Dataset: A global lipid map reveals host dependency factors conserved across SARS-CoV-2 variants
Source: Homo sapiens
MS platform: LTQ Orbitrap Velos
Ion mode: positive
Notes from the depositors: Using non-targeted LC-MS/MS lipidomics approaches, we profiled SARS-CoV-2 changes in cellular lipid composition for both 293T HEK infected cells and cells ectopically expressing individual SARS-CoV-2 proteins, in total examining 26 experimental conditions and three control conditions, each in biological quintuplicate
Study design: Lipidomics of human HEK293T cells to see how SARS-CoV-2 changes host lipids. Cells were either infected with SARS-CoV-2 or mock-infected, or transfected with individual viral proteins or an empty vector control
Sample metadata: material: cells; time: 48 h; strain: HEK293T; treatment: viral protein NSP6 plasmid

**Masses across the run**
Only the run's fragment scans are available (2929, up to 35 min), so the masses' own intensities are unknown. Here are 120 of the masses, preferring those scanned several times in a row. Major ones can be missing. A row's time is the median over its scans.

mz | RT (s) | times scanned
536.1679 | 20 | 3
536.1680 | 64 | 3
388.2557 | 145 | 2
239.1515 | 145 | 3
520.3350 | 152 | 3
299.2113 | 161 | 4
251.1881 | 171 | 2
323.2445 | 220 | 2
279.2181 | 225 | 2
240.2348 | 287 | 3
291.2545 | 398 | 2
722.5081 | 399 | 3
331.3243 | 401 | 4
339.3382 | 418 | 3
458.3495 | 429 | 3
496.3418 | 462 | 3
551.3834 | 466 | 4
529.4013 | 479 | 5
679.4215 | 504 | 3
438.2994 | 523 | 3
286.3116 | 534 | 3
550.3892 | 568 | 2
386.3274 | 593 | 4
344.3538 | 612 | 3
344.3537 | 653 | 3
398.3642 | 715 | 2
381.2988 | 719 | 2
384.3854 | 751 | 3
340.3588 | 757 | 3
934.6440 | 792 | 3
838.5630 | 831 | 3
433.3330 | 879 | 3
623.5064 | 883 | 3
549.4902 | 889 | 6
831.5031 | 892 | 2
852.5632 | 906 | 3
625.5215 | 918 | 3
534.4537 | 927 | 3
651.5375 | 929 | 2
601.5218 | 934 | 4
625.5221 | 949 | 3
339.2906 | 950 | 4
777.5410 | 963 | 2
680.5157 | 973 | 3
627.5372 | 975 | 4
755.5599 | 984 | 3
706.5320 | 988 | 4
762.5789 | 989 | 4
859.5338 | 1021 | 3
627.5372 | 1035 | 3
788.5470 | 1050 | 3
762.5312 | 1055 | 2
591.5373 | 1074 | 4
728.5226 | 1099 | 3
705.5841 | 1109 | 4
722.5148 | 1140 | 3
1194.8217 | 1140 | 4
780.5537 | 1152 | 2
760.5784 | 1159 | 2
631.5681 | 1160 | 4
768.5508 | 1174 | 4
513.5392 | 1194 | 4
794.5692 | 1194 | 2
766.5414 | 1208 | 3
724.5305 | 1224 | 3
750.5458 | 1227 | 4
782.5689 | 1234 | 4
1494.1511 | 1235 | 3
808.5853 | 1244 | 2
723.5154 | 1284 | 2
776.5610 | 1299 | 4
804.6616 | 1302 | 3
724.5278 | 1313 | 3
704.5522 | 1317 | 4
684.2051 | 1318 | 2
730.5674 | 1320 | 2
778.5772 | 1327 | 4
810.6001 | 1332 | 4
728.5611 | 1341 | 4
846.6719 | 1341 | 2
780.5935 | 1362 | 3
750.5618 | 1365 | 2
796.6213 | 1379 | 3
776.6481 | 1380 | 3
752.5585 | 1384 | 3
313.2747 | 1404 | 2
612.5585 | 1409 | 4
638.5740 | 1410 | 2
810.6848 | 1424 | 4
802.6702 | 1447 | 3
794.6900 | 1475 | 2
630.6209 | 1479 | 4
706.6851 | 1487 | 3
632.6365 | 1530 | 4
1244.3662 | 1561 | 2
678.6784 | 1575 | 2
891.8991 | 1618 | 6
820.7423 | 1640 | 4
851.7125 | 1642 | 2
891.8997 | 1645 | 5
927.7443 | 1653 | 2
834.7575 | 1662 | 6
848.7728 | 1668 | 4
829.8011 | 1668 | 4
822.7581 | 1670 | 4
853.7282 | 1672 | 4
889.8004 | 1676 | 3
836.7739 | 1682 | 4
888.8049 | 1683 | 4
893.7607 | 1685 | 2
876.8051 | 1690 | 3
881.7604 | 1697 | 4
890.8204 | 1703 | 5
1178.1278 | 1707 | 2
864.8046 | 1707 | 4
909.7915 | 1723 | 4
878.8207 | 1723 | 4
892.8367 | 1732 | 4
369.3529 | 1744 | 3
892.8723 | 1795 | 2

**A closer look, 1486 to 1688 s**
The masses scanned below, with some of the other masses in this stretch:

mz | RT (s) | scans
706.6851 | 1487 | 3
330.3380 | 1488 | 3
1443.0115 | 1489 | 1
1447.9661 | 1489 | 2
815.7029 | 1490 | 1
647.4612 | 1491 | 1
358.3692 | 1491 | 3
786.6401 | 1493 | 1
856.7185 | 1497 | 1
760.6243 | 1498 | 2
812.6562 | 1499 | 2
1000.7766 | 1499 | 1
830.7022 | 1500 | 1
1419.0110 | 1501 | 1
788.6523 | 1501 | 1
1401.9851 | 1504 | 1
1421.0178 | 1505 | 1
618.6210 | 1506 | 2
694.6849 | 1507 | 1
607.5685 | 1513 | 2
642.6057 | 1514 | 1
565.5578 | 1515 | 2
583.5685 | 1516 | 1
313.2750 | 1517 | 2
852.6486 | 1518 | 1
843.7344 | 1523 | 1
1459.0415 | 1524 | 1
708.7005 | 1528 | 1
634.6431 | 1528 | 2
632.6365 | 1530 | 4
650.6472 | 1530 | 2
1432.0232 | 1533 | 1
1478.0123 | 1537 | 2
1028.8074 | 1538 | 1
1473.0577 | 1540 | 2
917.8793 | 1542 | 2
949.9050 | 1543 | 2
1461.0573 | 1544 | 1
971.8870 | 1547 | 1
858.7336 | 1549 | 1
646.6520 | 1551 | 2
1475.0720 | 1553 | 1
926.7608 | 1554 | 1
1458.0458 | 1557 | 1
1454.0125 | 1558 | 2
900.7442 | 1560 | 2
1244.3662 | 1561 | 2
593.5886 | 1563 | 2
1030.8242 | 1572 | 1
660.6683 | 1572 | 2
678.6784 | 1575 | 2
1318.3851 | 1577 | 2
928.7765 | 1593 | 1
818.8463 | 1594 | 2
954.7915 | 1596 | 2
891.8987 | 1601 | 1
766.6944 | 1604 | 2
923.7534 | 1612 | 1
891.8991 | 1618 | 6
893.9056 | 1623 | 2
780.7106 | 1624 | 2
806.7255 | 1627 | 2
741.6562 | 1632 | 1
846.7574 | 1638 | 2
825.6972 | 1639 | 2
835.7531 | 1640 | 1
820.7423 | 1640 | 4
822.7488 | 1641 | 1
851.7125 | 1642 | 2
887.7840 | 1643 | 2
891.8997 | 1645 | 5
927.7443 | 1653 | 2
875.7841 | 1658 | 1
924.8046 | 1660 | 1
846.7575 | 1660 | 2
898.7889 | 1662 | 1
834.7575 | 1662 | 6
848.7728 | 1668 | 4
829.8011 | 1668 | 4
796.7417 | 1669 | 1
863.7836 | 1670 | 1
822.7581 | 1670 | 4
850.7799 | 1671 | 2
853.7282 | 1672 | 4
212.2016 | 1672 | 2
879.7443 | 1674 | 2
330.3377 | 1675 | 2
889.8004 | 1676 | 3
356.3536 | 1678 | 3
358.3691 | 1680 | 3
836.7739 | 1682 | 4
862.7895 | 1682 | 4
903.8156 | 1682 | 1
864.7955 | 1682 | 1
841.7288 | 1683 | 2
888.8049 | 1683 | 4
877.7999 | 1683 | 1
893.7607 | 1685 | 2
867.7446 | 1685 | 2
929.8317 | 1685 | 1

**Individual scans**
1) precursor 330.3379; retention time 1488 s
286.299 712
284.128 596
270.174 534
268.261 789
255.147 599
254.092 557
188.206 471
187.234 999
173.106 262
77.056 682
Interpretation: Tentative composition C20H44NO2+. Much of the strong signal is not assigned to this ion.

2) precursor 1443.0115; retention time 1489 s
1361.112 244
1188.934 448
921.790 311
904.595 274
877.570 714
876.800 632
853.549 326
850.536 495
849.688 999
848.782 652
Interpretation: Tentative composition C79H146NO17P2+. Much of the strong signal is not assigned to this ion.

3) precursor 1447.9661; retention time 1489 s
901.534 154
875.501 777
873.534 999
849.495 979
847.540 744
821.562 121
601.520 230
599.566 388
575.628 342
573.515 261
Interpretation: Tentative composition C79H142NaO17P2+. This ion alone may not settle the call. Much of the strong signal is not assigned to this ion.

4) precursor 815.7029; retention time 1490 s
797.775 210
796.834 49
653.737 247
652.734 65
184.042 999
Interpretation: Tentative composition C47H96N2O6P+. This scan alone may not settle the call. Much of the strong signal is not assigned to this ion.

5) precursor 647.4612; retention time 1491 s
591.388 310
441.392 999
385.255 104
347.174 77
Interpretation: Ion formula C42H64O3P+; adduct and structure open. This scan alone may not settle the call. Much of the strong signal is not assigned to this ion.

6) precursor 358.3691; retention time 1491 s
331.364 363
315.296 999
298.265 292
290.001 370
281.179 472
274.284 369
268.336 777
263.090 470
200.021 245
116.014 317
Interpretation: Tentative composition C22H48NO2+. Much of the strong signal is not assigned to this ion.

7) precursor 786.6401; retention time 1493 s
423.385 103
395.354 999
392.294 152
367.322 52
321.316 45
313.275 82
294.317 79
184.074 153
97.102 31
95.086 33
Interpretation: Tentatively the lipid PE O-40:2 (C45H88NO7P, [M+H]+). (p = 0.55).
Peaks: 423.385: C27H51O3+ | 395.354: C25H47O3+ | 392.294: C20H43NO4P+ | 367.322: C23H43O3+ | 321.316: C22H41O+ | 313.275: C19H37O3+ | 294.317: C20H40N+ | 184.074: C5H15NO4P+

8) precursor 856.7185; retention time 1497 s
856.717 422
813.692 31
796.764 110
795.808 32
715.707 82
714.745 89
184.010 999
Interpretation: Tentative composition C50H99NO7P+. This scan alone may not settle the call. Much of the strong signal is not assigned to this ion.

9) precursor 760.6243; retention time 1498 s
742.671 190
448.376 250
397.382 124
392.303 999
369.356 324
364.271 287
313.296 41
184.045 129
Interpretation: Tentative composition C43H87NO7P+. This scan alone may not settle the call.

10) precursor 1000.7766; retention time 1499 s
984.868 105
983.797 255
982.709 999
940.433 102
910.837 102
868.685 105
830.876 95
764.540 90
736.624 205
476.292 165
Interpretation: Tentative composition C60H107NO8P+. This scan alone may not settle the call.

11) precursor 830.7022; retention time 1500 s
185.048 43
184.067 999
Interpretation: Tentative composition C48H97NO7P+. This scan alone may not settle the call. Much of the strong signal is not assigned to this ion.

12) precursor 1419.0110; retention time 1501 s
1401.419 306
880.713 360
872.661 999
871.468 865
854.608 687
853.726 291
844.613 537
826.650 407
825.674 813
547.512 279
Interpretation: Tentative composition C77H146NO17P2+. Much of the strong signal is not assigned to this ion.

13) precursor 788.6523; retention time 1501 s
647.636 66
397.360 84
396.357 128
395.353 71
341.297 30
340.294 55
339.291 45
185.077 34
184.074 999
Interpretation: Level 4: C45H91NO7P+.
Peaks: 647.636: C43H83O3+ | 395.353: C25H47O3+ | 339.291: C21H39O3+ | 184.074: C5H15NO4P+

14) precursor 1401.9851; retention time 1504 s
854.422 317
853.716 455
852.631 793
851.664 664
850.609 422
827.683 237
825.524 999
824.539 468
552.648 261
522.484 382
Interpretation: Tentative composition C77H143O17P2+. This ion alone may not settle the call. Much of the strong signal is not assigned to this ion.

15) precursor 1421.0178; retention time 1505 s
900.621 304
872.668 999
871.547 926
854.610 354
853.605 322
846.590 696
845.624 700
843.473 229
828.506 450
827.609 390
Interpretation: Tentative composition C77H146NO17P2+. What was isolated is the M+2 isotope of that ion.

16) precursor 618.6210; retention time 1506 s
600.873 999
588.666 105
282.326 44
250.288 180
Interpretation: Tentative composition C41H80NO2+. This scan alone may not settle the call. Much of the strong signal is not assigned to this ion.

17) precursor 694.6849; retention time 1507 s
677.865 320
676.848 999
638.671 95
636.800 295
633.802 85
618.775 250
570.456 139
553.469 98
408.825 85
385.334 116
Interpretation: Reads as inorganic or metal-containing ion. (p = 0.65)

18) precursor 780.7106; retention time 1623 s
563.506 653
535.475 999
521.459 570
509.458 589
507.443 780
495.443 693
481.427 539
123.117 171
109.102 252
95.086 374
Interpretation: triacylglycerol; TG 45:1; C48H90O6; [M+NH4]+.
Peaks: 563.506: C36H67O4+ | 535.475: C34H63O4+ | 521.459: C33H61O4+ | 509.458: C32H61O4+ | 507.443: C32H59O4+ | 495.443: C31H59O4+ | 481.427: C30H57O4+ | 123.117: C9H15+ | 109.102: C8H13+ | 95.086: C7H11+

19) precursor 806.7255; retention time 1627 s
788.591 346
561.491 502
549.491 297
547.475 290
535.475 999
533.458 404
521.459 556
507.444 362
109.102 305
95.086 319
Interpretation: Ion formula C50H96NO6+; adduct and structure open. (p = 0.98).
Peaks: 561.491: C36H65O4+ | 549.491: C35H65O4+ | 547.475: C35H63O4+ | 535.475: C34H63O4+ | 533.458: C34H61O4+ | 521.459: C33H61O4+ | 507.444: C32H59O4+ | 109.102: C8H13+ | 95.086: C7H11+

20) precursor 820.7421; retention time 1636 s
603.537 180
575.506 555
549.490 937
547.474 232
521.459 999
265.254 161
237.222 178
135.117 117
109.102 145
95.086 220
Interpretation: Lipid: TG 48:2 (C51H94O6, [M+NH4]+).
Peaks: 603.537: C39H71O4+ | 575.506: C37H67O4+ | 549.490: C35H65O4+ | 547.474: C35H63O4+ | 521.459: C33H61O4+ | 265.254: C18H33O+ | 237.222: C16H29O+ | 135.117: C10H15+ | 109.102: C8H13+ | 95.086: C7H11+

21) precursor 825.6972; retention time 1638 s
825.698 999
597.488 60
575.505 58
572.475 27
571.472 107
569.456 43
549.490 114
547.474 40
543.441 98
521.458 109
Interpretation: Appears at about the same time as scan 20, and together they fit one molecule, C51H94O6, as [M+NH4]+ there and [M+Na]+ here. The ion is then C51H94NaO6+.
Peaks: 825.698: C51H94NaO6+ precursor | 597.488: C37H66NaO4+ | 571.472: C35H64NaO4+ | 569.456: C35H62NaO4+ | 549.490: C35H65O4+ | 547.474: C35H63O4+ | 543.441: C33H60NaO4+ | 521.458: C33H61O4+

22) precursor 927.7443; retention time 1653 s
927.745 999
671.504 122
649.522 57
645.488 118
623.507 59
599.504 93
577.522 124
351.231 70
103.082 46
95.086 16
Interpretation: Tentative composition C59H100NaO6+.
Peaks: 927.745: C59H100NaO6+ precursor | 671.504: C43H68NaO4+ | 649.522: C43H69O4+ | 623.507: C41H67O4+ | 599.504: C37H68NaO4+ | 577.522: C37H69O4+ | 351.231: C22H32NaO2+ | 95.086: C7H11+

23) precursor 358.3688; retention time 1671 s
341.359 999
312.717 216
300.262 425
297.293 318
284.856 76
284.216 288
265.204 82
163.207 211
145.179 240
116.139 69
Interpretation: Tentative composition C22H48NO2+. Much of the strong signal is not assigned to this ion.

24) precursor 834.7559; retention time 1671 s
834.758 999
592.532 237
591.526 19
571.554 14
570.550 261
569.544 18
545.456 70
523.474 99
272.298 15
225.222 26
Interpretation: Tentative composition C52H100NO6+. This scan alone may not settle the call. (p = 0.65).
Peaks: 834.758: C52H100NO6+ precursor | 592.532: C37H70NO4+ | 570.550: C35H72NO4+ | 523.474: C33H63O4+ | 225.222: C15H29O+

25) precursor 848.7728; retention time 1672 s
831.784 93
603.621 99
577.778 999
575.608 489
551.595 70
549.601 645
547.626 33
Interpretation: Tentative composition C53H102NO6+.

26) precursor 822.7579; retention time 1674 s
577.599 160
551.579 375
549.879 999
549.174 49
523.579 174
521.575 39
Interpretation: Tentative composition C51H100NO6+. Much of the strong signal is not assigned to this ion.

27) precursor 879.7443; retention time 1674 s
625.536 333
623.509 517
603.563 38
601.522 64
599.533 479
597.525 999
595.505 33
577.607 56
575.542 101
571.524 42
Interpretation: Ion formula C55H100NaO6+; adduct and structure open. This scan alone may not settle the call.

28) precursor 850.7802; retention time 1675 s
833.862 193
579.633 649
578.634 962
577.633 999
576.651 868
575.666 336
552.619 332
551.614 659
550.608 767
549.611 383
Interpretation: Tentative composition C53H102NO6+. What was isolated is the M+2 isotope of that ion.

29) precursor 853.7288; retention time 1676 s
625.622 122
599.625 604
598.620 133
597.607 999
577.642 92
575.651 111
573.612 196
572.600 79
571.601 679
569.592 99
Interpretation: Ion formula C53H98NaO6+; adduct and structure open. This scan alone may not settle the call.

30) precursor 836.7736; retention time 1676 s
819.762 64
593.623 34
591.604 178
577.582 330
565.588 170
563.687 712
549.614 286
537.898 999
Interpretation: Tentative composition C52H102NO6+.

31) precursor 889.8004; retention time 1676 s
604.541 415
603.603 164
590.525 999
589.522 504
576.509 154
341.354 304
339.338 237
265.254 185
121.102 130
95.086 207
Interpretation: Tentative composition C55H105N2O6+. This ion alone may not settle the call. (p = 0.78).
Peaks: 589.522: C38H69O4+ | 341.354: C21H45N2O+ | 339.338: C21H43N2O+ | 265.254: C18H33O+ | 121.102: C9H13+ | 95.086: C7H11+

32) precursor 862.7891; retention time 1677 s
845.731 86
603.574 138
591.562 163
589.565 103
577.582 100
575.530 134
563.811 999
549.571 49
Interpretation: Tentative composition C54H104NO6+. This scan alone may not settle the call. Much of the strong signal is not assigned to this ion.

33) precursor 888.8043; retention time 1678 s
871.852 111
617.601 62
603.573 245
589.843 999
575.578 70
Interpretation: Tentative composition C56H106NO6+. Much of the strong signal is not assigned to this ion.

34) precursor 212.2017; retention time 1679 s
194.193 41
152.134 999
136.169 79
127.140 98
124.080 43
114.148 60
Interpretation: Tentative composition C13H26NO+. Much of the strong signal is not assigned to this ion.

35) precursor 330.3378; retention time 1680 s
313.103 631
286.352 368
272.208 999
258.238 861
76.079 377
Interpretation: Ion formula C20H44NO2+; adduct and structure open. Much of the strong signal is not assigned to this ion.

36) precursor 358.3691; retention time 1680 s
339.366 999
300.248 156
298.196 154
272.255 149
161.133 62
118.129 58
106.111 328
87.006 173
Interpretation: Tentative composition C22H48NO2+.

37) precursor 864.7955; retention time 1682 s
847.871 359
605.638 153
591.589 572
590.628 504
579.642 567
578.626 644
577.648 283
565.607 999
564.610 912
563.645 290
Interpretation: Tentative composition C54H104NO6+. What was isolated is the M+2 isotope of that ion.

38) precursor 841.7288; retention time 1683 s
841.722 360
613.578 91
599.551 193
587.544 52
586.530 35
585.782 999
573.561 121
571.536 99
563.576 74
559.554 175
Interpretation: Ion formula C52H98NaO6+; adduct and structure open. This scan alone may not settle the call. Much of the strong signal is not assigned to this ion.

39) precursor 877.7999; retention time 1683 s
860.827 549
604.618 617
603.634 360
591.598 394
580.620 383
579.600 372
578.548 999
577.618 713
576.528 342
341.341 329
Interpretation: Tentative composition C54H105N2O6+. This scan alone may not settle the call.

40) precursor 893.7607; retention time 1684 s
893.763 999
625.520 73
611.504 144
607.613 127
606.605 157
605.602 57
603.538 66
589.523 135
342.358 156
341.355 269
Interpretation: Tentative composition C56H102NaO6+.

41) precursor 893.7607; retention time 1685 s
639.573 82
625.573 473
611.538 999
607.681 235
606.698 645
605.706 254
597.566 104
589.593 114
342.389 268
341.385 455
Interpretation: Tentative composition C56H102NaO6+. This scan alone may not settle the call.

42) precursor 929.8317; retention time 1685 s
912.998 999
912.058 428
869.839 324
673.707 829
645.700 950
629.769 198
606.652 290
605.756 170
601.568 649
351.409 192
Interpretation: Tentative composition C58H109N2O6+. This ion alone may not settle the call.

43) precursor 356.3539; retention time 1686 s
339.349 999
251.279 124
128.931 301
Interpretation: Tentative composition C22H46NO2+.

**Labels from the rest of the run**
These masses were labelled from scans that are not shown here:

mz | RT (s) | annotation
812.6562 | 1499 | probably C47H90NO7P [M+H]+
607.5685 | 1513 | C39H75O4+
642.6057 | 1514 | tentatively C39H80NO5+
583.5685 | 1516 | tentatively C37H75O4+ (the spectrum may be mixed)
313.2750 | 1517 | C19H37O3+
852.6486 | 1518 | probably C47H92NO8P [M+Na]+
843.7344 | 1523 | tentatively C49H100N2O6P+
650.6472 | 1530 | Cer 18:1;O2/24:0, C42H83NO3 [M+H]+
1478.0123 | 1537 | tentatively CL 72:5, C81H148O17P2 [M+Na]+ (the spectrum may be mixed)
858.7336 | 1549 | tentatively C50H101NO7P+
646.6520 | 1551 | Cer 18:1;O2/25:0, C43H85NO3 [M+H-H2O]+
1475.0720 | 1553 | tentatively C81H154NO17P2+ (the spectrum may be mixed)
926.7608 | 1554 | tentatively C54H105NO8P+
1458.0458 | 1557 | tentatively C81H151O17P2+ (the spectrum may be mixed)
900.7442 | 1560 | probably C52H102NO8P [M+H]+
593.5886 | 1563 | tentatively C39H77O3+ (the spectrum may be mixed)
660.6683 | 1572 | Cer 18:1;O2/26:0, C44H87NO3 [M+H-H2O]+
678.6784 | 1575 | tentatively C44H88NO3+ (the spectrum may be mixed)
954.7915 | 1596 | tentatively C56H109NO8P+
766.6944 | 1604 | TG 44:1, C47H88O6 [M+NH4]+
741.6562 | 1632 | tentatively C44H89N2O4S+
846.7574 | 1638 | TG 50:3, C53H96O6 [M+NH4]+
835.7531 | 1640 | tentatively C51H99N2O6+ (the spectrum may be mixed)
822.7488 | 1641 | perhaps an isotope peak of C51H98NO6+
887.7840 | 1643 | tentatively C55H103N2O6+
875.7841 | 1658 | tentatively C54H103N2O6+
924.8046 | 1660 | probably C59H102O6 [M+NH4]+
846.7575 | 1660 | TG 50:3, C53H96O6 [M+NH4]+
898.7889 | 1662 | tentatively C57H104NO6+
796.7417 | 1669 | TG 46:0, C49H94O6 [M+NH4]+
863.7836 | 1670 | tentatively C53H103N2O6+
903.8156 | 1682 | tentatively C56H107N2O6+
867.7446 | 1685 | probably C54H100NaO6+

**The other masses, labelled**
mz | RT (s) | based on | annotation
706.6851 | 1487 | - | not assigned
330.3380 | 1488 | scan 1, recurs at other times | tentatively C20H44NO2+ (the spectrum may be mixed) (perhaps background, or a peak's tail)
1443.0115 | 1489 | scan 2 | tentatively C79H146NO17P2+ (the spectrum may be mixed)
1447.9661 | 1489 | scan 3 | tentatively C79H142NaO17P2+ (the spectrum may be mixed)
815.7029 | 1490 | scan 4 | tentatively C47H96N2O6P+ (the spectrum may be mixed)
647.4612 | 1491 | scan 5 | probably C42H64O3P+ (the spectrum may be mixed)
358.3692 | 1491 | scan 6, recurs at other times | tentatively C22H48NO2+ (the spectrum may be mixed) (perhaps background, or a peak's tail)
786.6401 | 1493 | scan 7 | tentatively PE O-40:2, C45H88NO7P [M+H]+
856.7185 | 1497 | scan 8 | tentatively C50H99NO7P+ (the spectrum may be mixed)
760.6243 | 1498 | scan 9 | tentatively C43H87NO7P+
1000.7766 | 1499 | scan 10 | tentatively C60H107NO8P+
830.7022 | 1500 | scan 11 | tentatively C48H97NO7P+ (the spectrum may be mixed)
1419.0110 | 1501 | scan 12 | tentatively C77H146NO17P2+ (the spectrum may be mixed)
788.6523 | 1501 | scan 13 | C45H91NO7P+
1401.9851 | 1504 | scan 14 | tentatively C77H143O17P2+ (the spectrum may be mixed)
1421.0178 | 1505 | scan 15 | perhaps an isotope peak of C77H146NO17P2+
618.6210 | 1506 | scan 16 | tentatively C41H80NO2+ (the spectrum may be mixed)
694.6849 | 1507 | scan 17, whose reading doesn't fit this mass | not assigned
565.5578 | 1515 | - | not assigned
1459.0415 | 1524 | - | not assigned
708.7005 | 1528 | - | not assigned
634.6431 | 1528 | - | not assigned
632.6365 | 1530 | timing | probably [M+H-H2O]+ of the molecule that gives 650.6472 (Cer 18:1;O2/24:0)
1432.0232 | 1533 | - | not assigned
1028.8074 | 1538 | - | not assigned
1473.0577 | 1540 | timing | probably [M+NH4]+ of the molecule that gives 1478.0123 (tentatively CL 72:5)
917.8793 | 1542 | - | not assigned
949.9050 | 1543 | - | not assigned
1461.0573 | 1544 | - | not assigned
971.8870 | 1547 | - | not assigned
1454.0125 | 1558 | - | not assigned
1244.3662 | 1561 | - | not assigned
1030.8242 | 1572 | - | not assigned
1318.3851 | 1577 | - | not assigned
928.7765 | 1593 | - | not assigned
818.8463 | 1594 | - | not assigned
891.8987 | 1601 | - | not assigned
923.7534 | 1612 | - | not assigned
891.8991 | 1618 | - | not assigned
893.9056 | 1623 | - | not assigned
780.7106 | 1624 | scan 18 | TG 45:1, C48H90O6 [M+NH4]+
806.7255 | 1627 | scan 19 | C50H96NO6+
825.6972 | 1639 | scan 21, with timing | probably [M+Na]+ of the molecule that gives 820.7423 (TG 48:2)
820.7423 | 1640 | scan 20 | TG 48:2, C51H94O6 [M+NH4]+
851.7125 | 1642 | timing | probably [M+Na]+ of the molecule that gives 846.7574 (TG 50:3)
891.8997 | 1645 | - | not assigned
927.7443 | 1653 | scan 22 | tentatively C59H100NaO6+
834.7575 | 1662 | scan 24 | tentatively C52H100NO6+
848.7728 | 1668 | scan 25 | tentatively C53H102NO6+
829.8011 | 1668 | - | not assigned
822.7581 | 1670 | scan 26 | tentatively C51H100NO6+ (the spectrum may be mixed)
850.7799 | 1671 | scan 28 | perhaps an isotope peak of C53H102NO6+
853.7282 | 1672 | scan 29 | probably C53H98NaO6+
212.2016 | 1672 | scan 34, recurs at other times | tentatively C13H26NO+ (the spectrum may be mixed) (perhaps background, or a peak's tail)
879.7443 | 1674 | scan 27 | probably C55H100NaO6+
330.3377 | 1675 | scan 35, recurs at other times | probably C20H44NO2+ (the spectrum may be mixed) (perhaps background, or a peak's tail)
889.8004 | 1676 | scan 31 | tentatively C55H105N2O6+
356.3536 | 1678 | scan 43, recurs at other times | tentatively C22H46NO2+ (perhaps background, or a peak's tail)
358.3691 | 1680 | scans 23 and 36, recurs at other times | tentatively C22H48NO2+ (the spectrum may be mixed) (perhaps background, or a peak's tail)
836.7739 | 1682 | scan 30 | tentatively C52H102NO6+
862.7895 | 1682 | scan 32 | tentatively C54H104NO6+ (the spectrum may be mixed)
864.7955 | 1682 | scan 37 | perhaps an isotope peak of C54H104NO6+
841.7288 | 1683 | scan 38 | probably C52H98NaO6+ (the spectrum may be mixed)
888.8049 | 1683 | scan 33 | tentatively C56H106NO6+ (the spectrum may be mixed)
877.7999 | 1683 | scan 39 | tentatively C54H105N2O6+
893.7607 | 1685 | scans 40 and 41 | tentatively C56H102NaO6+
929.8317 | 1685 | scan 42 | tentatively C58H109N2O6+

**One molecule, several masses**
- At 1530 s, 2 masses probably come from one molecule, Cer 18:1;O2/24:0 (C42H83NO3): 650.6472 [M+H]+ and 632.6365 [M+H-H2O]+.
- At 1537 s, 2 masses probably come from one molecule, tentatively CL 72:5 (C81H148O17P2): 1478.0123 [M+Na]+ and 1473.0577 [M+NH4]+.
- At 1638 s, 2 masses probably come from one molecule, TG 50:3 (C53H96O6): 846.7574 [M+NH4]+ and 851.7125 [M+Na]+.
- At 1640 s, 2 masses probably come from one molecule, TG 48:2 (C51H94O6): 820.7423 [M+NH4]+ and 825.6972 [M+Na]+.